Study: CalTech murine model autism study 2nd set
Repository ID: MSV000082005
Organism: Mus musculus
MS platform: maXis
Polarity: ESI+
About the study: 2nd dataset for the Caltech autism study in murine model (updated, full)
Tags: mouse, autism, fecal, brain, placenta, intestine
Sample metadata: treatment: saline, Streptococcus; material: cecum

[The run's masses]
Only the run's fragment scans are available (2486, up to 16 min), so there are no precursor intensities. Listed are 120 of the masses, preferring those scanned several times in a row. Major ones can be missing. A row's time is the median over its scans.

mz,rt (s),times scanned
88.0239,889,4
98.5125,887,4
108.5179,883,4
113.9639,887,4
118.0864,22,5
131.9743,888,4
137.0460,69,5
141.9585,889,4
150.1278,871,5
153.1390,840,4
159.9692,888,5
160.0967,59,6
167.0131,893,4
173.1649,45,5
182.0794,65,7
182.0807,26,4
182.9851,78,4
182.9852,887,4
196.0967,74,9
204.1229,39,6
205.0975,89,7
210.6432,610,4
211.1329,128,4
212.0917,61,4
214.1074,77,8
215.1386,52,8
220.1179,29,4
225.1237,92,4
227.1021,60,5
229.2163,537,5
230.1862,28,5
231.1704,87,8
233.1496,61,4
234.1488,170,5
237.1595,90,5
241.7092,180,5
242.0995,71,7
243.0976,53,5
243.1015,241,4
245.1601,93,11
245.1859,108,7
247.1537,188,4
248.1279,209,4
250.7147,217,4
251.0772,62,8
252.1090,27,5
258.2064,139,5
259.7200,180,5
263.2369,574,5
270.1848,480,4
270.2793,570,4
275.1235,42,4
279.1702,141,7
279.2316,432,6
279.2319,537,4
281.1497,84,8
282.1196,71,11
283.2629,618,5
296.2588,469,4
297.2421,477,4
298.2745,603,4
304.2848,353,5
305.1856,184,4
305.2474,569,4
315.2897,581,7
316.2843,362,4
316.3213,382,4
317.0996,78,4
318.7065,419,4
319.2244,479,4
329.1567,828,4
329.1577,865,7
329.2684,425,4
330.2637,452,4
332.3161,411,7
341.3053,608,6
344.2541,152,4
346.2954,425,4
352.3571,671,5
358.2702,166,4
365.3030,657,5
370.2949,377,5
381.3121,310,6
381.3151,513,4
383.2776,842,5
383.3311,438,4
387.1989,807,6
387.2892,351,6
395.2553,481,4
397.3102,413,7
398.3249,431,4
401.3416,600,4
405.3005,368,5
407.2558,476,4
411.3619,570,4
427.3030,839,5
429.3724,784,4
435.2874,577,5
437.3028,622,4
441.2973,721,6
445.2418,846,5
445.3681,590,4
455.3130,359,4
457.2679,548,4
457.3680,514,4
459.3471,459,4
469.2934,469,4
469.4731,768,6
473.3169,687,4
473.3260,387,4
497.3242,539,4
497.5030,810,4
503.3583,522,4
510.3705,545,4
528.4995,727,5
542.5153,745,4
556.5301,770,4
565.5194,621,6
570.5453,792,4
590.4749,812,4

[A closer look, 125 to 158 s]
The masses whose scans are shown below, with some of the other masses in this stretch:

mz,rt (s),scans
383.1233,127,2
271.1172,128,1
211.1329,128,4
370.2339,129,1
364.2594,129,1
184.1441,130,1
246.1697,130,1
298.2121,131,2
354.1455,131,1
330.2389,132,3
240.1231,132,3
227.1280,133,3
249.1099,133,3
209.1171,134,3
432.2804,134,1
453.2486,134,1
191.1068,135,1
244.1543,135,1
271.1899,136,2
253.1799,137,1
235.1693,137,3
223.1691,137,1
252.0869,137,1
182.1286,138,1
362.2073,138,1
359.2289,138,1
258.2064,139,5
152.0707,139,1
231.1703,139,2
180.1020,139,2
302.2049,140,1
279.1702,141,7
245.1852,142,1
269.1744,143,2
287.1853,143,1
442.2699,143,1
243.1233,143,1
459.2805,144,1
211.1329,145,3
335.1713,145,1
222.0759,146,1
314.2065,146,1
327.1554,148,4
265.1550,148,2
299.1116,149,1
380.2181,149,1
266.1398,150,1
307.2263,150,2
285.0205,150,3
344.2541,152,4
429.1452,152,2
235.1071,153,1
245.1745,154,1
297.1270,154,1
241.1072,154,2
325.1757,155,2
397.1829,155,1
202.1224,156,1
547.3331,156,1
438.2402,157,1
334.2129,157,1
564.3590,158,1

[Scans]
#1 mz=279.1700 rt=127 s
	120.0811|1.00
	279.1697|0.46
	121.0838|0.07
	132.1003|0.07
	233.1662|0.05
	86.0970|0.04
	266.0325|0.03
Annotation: Tentatively H-Ile-Phe, CCC(C)C(N)C(=O)NC(Cc1ccccc1)C(=O)O or a related isomer (C15H22N2O3, [M+H]+). Likely class: Carboxylic acids and derivatives. This scan alone may not settle the call.
Structure candidates for C15H22N2O3 [M+H]+, most likely first: H-Ile-Phe, CCC(C)C(N)C(=O)NC(Cc1ccccc1)C(=O)O 26%; H-Leu-Phe-OH, CC(C)CC(N)C(=O)NC(Cc1ccccc1)C(=O)O 16%; not listed 58%
Fragment ions: 86.0970: C5H12N+ loss of C10H11NO3; 120.0811: C8H10N+ loss of C7H13NO3; 233.1662: C14H21N2O+ loss of CH2O2; 279.1697: precursor

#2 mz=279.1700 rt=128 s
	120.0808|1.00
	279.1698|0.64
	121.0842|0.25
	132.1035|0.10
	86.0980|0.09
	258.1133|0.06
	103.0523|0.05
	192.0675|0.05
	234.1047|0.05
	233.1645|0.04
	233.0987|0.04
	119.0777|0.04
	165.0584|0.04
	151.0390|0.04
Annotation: Tentatively H-Ile-Phe, CCC(C)C(N)C(=O)NC(Cc1ccccc1)C(=O)O or a related isomer (C15H22N2O3, [M+H]+). Likely class: Carboxylic acids and derivatives. This scan alone may not settle the call.
Structure candidates for C15H22N2O3 [M+H]+, most likely first: H-Ile-Phe, CCC(C)C(N)C(=O)NC(Cc1ccccc1)C(=O)O 26%; H-Leu-Phe-OH, CC(C)CC(N)C(=O)NC(Cc1ccccc1)C(=O)O 16%; not listed 58%
Fragment ions: 120.0808: C8H10N+ loss of C7H13NO3; 233.1645: C14H21N2O+ loss of CH2O2; 279.1698: precursor

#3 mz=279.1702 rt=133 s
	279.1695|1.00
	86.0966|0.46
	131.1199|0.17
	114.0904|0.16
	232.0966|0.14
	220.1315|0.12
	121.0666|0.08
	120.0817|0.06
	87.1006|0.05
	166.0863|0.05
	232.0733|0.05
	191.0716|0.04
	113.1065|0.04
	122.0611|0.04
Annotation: Tentative composition C15H23N2O3+.
Fragment ions: 86.0966: C5H12N+ loss of C10H11NO3; 113.1065: C6H13N2+ loss of C9H10O3; 114.0904: C6H12NO+ loss of C9H11NO2; 120.0817: C8H10N+ loss of C7H13NO3; 122.0611: C7H8NO+ loss of C8H15NO2; 166.0863: C9H12NO2+ loss of C6H11NO; 191.0716: C11H11O3+ loss of C4H12N2; 279.1695: precursor

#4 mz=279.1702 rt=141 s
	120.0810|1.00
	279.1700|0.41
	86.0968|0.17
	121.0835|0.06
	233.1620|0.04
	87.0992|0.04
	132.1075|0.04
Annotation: Likely formula C15H22N2O3 ([M+H]+, ion C15H23N2O3+). This scan alone may not settle the call.
Structure candidates for C15H22N2O3 [M+H]+, most likely first: H-Leu-Phe-OH, CC(C)CC(N)C(=O)NC(Cc1ccccc1)C(=O)O 8%; 2-(2-aminohexanoylamino)-3-phenylpropanoic acid, CCCCC(N)C(=O)NC(Cc1ccccc1)C(=O)O 3%; not listed 89%
Fragment ions: 86.0968: C5H12N+ loss of C10H11NO3; 120.0810: C8H10N+ loss of C7H13NO3; 279.1700: precursor

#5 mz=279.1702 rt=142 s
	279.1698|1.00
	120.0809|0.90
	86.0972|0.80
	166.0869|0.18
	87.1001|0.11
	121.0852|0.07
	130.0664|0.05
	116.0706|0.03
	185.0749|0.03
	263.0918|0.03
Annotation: Tentatively H-Leu-Phe-OH, CC(C)CC(N)C(=O)NC(Cc1ccccc1)C(=O)O or a related isomer (C15H22N2O3, [M+H]+).
Fragment ions: 86.0972: C5H12N+ loss of C10H11NO3; 120.0809: C8H10N+ loss of C7H13NO3; 130.0664: C9H8N+ loss of C6H15NO3; 166.0869: C9H12NO2+ loss of C6H11NO; 279.1698: precursor

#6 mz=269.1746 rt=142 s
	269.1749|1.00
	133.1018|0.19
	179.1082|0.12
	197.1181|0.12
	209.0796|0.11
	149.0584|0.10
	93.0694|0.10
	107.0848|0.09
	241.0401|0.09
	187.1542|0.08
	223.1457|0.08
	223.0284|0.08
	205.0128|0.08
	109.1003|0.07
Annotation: Small ions: 133.1018 C10H13+.

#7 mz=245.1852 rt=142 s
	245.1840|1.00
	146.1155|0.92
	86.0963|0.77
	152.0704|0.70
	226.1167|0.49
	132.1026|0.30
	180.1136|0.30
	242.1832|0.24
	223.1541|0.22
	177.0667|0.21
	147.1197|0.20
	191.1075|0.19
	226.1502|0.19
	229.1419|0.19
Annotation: Small ions: 86.0963 C5H12N+.

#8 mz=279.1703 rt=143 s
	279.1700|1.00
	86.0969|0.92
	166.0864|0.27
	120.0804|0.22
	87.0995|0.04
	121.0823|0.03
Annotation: Tentatively H-Leu-Phe-OH, CC(C)CC(N)C(=O)NC(Cc1ccccc1)C(=O)O or a related isomer (C15H22N2O3, [M+H]+).
Fragment ions: 86.0969: C5H12N+ loss of C10H11NO3; 120.0804: C8H10N+ loss of C7H13NO3; 166.0864: C9H12NO2+ loss of C6H11NO; 279.1700: precursor

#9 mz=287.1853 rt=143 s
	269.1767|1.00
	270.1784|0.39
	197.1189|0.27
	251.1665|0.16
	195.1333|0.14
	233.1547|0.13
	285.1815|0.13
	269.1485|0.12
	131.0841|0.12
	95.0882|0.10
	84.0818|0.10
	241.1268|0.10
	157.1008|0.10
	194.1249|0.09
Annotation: Losses from the precursor: 3 H2O to 233.1547. Small ions: 84.0818 C5H10N+.

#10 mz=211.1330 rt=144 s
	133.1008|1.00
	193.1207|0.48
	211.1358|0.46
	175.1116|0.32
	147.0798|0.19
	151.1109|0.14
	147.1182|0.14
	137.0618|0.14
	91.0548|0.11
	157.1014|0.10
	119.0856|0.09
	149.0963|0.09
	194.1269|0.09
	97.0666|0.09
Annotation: Ion formula C12H19O3+; adduct and structure open.
Fragment ions: 91.0548: C7H7+ loss of C5H12O3; 119.0856: C9H11+ loss of C3H8O3; 133.1008: C10H13+ loss of C2H6O3; 147.0798: C10H11O+; 147.1182: C11H15+ loss of CH2O2 + H2O; 149.0963: C10H13O+ loss of C2H6O2; 151.1109: C10H15O+ loss of C2H4O2; 157.1014: C12H13+ loss of 3 H2O; 175.1116: C12H15O+ loss of 2 H2O; 211.1358: precursor

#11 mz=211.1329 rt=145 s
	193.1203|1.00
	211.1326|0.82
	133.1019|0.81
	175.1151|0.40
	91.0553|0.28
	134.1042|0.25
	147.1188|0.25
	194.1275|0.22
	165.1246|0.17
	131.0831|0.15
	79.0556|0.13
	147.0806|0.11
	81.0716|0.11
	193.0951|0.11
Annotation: Likely formula C12H18O3 ([M+H]+, ion C12H19O3+).

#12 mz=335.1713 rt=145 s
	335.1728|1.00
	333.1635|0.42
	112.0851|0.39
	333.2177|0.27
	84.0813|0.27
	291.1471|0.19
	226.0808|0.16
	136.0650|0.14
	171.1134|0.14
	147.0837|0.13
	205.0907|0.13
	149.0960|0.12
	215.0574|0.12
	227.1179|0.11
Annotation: Small ions: 84.0813 C5H10N+.

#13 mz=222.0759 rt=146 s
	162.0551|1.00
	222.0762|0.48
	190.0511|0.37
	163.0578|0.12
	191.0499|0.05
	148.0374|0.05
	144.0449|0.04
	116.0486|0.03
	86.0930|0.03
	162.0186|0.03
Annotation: Likely formula C11H11NO4 ([M+H]+, ion C11H12NO4+). This scan alone may not settle the call.
Fragment ions: 144.0449: C9H6NO+ loss of C2H6O3; 162.0551: C9H8NO2+ loss of C2H4O2; 190.0511: C10H8NO3+ loss of CH4O; 222.0762: precursor

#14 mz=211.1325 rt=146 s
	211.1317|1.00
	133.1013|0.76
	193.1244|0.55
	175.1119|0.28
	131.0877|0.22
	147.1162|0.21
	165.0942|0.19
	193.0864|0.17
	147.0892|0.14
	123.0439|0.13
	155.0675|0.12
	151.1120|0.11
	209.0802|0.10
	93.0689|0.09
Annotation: Ion formula C12H19O3+; adduct and structure open.

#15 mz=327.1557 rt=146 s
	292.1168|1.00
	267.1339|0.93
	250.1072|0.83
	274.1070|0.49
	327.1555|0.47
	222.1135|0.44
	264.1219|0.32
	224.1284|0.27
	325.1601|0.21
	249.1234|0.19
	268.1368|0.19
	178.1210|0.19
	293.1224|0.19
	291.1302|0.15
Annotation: Tentative composition C15H23N2O6+.
Fragment ions: 222.1135: C12H16NO3+ loss of C3H7NO3; 224.1284: C12H18NO3+ loss of C3H5NO3; 249.1234: C13H17N2O3+ loss of C2H6O3; 250.1072: C13H16NO4+ loss of C2H7NO2; 264.1219: C14H18NO4+ loss of CH5NO2; 267.1339: C13H19N2O4+ loss of C2H4O2; 274.1070: C15H16NO4+ loss of 2 H2O + NH3; 292.1168: C15H18NO5+ loss of H2O + NH3; 327.1555: precursor

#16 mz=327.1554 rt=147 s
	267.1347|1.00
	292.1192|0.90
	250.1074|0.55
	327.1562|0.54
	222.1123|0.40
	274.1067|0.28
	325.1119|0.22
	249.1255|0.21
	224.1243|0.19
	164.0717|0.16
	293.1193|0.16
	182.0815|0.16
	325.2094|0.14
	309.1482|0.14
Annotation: Tentative composition C15H23N2O6+.
Fragment ions: 164.0717: C9H10NO2+ loss of C6H13NO4; 182.0815: C9H12NO3+ loss of C6H11NO3; 222.1123: C12H16NO3+ loss of C3H7NO3; 249.1255: C13H17N2O3+ loss of C2H6O3; 250.1074: C13H16NO4+ loss of C2H7NO2; 267.1347: C13H19N2O4+ loss of C2H4O2; 274.1067: C15H16NO4+ loss of 2 H2O + NH3; 292.1192: C15H18NO5+ loss of H2O + NH3; 327.1562: precursor

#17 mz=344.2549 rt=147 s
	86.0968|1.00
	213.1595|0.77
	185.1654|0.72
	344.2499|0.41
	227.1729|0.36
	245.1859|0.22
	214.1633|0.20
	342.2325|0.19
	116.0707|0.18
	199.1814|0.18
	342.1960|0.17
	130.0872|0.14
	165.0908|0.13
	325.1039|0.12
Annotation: Tentative composition C17H34N3O4+.
Structure candidates for C17H33N3O4 [M+H]+, most likely first: Val-Ile-Ile, CCC(C)C(NC(=O)C(NC(=O)C(N)C(C)C)C(C)CC)C(=O)O 4%; Leu-Val-Ile, CCC(C)C(NC(=O)C(NC(=O)C(N)CC(C)C)C(C)C)C(=O)O 4%; Val-Ile-Leu, CCC(C)C(NC(=O)C(N)C(C)C)C(=O)NC(CC(C)C)C(=O)O 4%; not listed 88%
Fragment ions: 86.0968: C5H12N+; 116.0707: C5H10NO2+; 130.0872: C6H12NO2+; 165.0908: C10H13O2+; 185.1654: C10H21N2O+ loss of C7H13NO3; 199.1814: C11H23N2O+ loss of C6H11NO3; 213.1595: C11H21N2O2+ loss of C6H13NO2; 245.1859: C12H25N2O3+ loss of C5H9NO

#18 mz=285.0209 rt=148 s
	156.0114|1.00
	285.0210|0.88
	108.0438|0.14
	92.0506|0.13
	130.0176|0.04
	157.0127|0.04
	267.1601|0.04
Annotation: [M+H]+ of C10H9ClN4O2S. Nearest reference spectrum Sulfachloropyridazine, Nc1ccc(S(=O)(=O)Nc2ccc(Cl)nn2)cc1; the fit is partial, so an isomer is as likely. The spectrum does not separate it from Sulfaclozine (Nc1ccc(S(=O)(=O)Nc2cncc(Cl)n2)cc1).
Fragment ions: 92.0506: C6H6N+ loss of C4H4ClN3O2S; 108.0438: C6H6NO+ loss of C4H4ClN3OS; 130.0176: C4H5ClN3+ loss of C6H5NO2S; 156.0114: C6H6NO2S+ loss of C4H4ClN3; 285.0210: precursor

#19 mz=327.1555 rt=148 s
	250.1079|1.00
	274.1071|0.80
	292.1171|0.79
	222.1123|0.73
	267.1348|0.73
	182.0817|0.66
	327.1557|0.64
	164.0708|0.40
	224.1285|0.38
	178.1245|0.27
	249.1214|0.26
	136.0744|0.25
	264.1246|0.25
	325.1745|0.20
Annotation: Tentative composition C15H23N2O6+.
Fragment ions: 164.0708: C9H10NO2+ loss of C6H13NO4; 182.0817: C9H12NO3+ loss of C6H11NO3; 222.1123: C12H16NO3+ loss of C3H7NO3; 224.1285: C12H18NO3+ loss of C3H5NO3; 250.1079: C13H16NO4+ loss of C2H7NO2; 264.1246: C14H18NO4+ loss of CH5NO2; 267.1348: C13H19N2O4+ loss of C2H4O2; 274.1071: C15H16NO4+ loss of 2 H2O + NH3; 292.1171: C15H18NO5+ loss of H2O + NH3; 327.1557: precursor

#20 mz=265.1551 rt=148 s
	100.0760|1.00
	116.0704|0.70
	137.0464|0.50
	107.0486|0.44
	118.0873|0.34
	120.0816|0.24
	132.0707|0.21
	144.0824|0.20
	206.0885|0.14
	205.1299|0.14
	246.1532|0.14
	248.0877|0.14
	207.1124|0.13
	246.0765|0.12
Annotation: Likely formula C14H20N2O3 ([M+H]+, ion C14H21N2O3+).
Fragment ions: 100.0760: C5H10NO+ loss of C9H11NO2; 107.0486: C7H7O+ loss of C7H14N2O2; 116.0704: C5H10NO2+ loss of C9H11NO; 118.0873: C5H12NO2+ loss of C9H9NO; 120.0816: C8H10N+ loss of C6H11NO3; 137.0464: C7H7NO2+•; 207.1124: C11H15N2O2+ loss of C3H6O

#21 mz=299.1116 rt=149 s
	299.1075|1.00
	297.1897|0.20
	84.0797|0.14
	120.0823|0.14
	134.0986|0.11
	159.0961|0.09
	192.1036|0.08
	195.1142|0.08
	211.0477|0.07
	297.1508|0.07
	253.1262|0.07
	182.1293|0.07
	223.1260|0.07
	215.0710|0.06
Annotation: Small ions: 120.0823 C8H10N+, 84.0797 C5H10N+.

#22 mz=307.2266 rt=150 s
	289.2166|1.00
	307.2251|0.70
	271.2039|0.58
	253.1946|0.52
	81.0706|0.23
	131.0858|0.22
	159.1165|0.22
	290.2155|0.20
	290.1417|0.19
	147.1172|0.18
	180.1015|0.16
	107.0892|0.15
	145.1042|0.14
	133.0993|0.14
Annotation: Ion formula C19H31O3+; adduct and structure open.

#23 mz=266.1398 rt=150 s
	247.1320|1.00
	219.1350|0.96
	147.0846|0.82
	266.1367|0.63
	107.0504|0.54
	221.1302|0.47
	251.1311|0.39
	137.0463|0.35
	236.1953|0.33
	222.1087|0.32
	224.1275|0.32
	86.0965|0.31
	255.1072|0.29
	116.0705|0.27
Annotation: Tentative composition C14H20NO4+. The call may need more than this one scan.

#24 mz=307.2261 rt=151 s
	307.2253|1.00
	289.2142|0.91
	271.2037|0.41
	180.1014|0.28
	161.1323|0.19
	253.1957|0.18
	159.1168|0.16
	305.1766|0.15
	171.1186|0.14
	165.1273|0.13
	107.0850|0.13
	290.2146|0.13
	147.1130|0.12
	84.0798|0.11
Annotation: Losses from the precursor: H2O to 289.2142, 2 H2O to 271.2037, 3 H2O to 253.1957. Small ions: 159.1168 C12H15+, 84.0798 C5H10N+.

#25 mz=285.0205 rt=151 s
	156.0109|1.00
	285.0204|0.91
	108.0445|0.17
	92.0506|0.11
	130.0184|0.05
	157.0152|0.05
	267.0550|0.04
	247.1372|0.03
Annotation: [M+H]+ of C10H9ClN4O2S. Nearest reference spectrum Sulfachloropyridazine, c1cc(NS(=O)(=O)c2ccc(N)cc2)nnc1Cl; the fit is partial, so an isomer is as likely. The spectrum does not separate it from Sulfaclozine (Nc1ccc(S(=O)(=O)Nc2cncc(Cl)n2)cc1).
Fragment ions: 92.0506: C6H6N+ loss of C4H4ClN3O2S; 108.0445: C6H6NO+ loss of C4H4ClN3OS; 156.0109: C6H6NO2S+ loss of C4H4ClN3; 285.0204: precursor

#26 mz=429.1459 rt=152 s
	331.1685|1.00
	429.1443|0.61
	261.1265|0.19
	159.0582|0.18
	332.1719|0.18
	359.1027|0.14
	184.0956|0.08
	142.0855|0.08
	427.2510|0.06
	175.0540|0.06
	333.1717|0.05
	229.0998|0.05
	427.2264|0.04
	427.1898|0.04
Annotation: Likely formula C15H29N2O8PS ([M+H]+, ion C15H30N2O8PS+).
Structure candidates for C15H29N2O8PS [M+H]+, most likely first: butanoyl-4'-phosphopantetheine, CCCC(=O)SCCNC(=O)CCNC(=O)C(O)C(C)(C)COP(=O)(O)O 10%; not listed 90%
Fragment ions: 142.0855: C7H12NO2+; 331.1685: C15H27N2O4S+ loss of H3PO4; 359.1027: C11H24N2O7PS+ loss of C4H6O; 429.1443: precursor

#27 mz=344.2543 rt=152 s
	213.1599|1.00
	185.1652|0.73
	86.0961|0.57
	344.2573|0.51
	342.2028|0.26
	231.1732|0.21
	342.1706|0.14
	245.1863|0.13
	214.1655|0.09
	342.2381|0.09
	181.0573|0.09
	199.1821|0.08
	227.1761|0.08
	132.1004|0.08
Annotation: Tentatively Ile-Val-Leu, CCC(C)C(N)C(=O)NC(C(=O)NC(CC(C)C)C(=O)O)C(C)C or a related isomer (C17H33N3O4, [M+H]+).
Fragment ions: 86.0961: C5H12N+; 185.1652: C10H21N2O+ loss of C7H13NO3; 199.1821: C11H23N2O+ loss of C6H11NO3; 213.1599: C11H21N2O2+ loss of C6H13NO2; 227.1761: C12H23N2O2+ loss of C5H11NO2; 245.1863: C12H25N2O3+ loss of C5H9NO; 344.2573: precursor

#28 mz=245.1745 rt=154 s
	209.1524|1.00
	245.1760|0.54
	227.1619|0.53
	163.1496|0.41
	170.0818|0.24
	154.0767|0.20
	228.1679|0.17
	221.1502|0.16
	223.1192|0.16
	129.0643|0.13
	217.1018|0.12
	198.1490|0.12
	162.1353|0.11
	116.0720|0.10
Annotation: Tentative composition C13H25O4+.

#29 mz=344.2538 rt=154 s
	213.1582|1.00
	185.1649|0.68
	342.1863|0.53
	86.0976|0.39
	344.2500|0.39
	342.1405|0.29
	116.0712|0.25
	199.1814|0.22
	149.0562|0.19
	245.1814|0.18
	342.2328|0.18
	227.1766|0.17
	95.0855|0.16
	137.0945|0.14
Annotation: Ion formula C17H34N3O4+; adduct and structure open. This scan alone may not settle the call.

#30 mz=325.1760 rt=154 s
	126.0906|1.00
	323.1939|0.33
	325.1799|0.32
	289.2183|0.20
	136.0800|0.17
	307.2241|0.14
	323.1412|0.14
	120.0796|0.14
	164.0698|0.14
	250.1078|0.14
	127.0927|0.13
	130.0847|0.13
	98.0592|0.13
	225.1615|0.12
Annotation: Tentative composition C16H25N2O5+. The call may need more than this one scan.
Fragment ions: 98.0592: C5H8NO+; 126.0906: C7H12NO+ loss of C9H13NO4; 164.0698: C9H10NO2+ loss of C7H15NO3; 225.1615: C12H21N2O2+ loss of C4H4O3; 250.1078: C13H16NO4+ loss of C3H9NO; 325.1799: precursor

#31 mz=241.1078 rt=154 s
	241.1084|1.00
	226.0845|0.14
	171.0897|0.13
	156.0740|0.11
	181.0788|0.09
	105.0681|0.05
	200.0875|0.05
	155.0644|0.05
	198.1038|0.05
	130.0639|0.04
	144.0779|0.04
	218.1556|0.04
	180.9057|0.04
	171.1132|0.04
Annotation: [M+H]+ of C13H12N4O; best candidate, uncertain: CN1C(=N)N=C(Cc2c[nH]c3ccccc23)C1=O.

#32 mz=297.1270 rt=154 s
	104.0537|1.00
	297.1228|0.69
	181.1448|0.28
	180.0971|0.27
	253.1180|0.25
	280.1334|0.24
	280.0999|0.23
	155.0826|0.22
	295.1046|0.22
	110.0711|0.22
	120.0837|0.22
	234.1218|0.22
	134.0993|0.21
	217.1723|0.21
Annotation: Losses from the precursor: NH3 to 280.0999. Tentative formulas, best first: C14H21N2O3S+ 0.53. Top candidate: [M+H]+ of C14H20N2O3S. Assuming C14H21N2O3S+: peaks explained: 280.0999 C14H18NO3S+, 155.0826 C7H11N2O2+, 134.0993 C6H16NS+, 120.0837 C5H14NS+, 104.0537 C4H10NS+.

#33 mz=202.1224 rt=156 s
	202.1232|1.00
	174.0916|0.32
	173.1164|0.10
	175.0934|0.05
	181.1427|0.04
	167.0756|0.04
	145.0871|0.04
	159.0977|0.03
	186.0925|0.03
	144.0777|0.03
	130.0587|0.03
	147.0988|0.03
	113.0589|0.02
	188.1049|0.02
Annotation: Likely formula C13H15NO ([M+H]+, ion C13H16NO+).
Fragment ions: 174.0916: C11H12NO+ loss of C2H4; 186.0925: C12H12NO+ loss of CH4; 202.1232: precursor

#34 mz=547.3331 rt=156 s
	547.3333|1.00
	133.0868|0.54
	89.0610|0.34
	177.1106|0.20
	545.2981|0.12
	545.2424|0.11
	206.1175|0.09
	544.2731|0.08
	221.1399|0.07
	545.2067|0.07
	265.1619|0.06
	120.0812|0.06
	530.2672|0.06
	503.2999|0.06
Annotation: Small ions: 133.0868 C6H13O3+, 120.0812 C8H10N+, 89.0610 C4H9O2+.

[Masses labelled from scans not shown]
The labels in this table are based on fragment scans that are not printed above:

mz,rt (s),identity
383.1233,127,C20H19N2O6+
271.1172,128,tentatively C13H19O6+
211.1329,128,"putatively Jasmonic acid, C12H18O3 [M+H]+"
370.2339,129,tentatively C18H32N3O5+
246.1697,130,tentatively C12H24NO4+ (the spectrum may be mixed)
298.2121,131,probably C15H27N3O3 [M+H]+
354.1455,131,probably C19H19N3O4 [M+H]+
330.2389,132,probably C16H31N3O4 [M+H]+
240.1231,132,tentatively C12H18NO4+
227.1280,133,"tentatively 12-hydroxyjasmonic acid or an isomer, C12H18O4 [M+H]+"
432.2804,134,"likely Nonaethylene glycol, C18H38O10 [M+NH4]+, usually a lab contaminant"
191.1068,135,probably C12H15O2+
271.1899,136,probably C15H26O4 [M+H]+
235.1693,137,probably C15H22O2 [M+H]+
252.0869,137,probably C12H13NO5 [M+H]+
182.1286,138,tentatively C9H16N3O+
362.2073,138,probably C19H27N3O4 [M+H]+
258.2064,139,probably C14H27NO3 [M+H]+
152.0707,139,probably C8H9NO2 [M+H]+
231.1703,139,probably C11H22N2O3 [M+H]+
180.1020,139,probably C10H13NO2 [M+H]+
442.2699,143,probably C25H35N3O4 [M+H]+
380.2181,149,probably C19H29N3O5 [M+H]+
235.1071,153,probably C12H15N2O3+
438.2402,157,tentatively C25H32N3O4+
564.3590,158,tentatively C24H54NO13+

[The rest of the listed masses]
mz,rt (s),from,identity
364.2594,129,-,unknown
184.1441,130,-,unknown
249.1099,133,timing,probably [M+Na]+ of the molecule that gives 227.1280 (tentatively 12-hydroxyjasmonic acid or an isomer)
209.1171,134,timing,probably [M+H-H2O]+ of the molecule that gives 227.1280 (tentatively 12-hydroxyjasmonic acid or an isomer)
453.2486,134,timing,probably [2M+H]+ of the molecule that gives 227.1280 (tentatively 12-hydroxyjasmonic acid or an isomer)
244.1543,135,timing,probably [M+NH4]+ of the molecule that gives 227.1280 (tentatively 12-hydroxyjasmonic acid or an isomer)
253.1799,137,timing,probably [M+H-H2O]+ of the molecule that gives 271.1899 (C15H26O4)
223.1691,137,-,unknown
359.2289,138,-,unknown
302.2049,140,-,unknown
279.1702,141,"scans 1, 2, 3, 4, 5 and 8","tentatively H-Ile-Phe or an isomer, C15H22N2O3 [M+H]+"
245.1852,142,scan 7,unknown
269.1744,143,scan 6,unknown
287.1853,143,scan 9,unknown
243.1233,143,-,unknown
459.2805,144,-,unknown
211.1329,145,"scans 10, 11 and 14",probably C12H18O3 [M+H]+
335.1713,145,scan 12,unknown
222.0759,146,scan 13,probably C11H11NO4 [M+H]+
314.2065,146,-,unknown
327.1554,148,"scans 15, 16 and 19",tentatively C15H23N2O6+
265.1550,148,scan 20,probably C14H20N2O3 [M+H]+
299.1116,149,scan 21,unknown
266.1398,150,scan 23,tentatively C14H20NO4+
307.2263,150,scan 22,probably C19H31O3+
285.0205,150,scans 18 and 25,"tentatively Sulfachloropyridazine or an isomer, C10H9ClN4O2S [M+H]+, often an added standard"
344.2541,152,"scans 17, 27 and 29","tentatively Ile-Val-Leu or an isomer, C17H33N3O4 [M+H]+"
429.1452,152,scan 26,probably C15H29N2O8PS [M+H]+
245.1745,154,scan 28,tentatively C13H25O4+
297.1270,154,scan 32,unknown
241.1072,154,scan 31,"tentatively CN1C(=N)N=C(Cc2c[nH]c3ccccc23)C1=O, C13H12N4O [M+H]+"
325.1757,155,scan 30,tentatively C16H25N2O5+
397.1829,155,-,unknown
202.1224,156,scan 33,probably C13H15NO [M+H]+
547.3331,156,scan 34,unknown
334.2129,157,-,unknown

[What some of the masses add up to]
- At 133 s, 5 masses probably come from one molecule, tentatively 12-hydroxyjasmonic acid or an isomer (C12H18O4): 227.1280 [M+H]+, 249.1099 [M+Na]+, 244.1543 [M+NH4]+, 209.1171 [M+H-H2O]+ and 453.2486 [2M+H]+.
- At 136 s, 2 masses probably come from one molecule, C15H26O4: 271.1899 [M+H]+ and 253.1799 [M+H-H2O]+.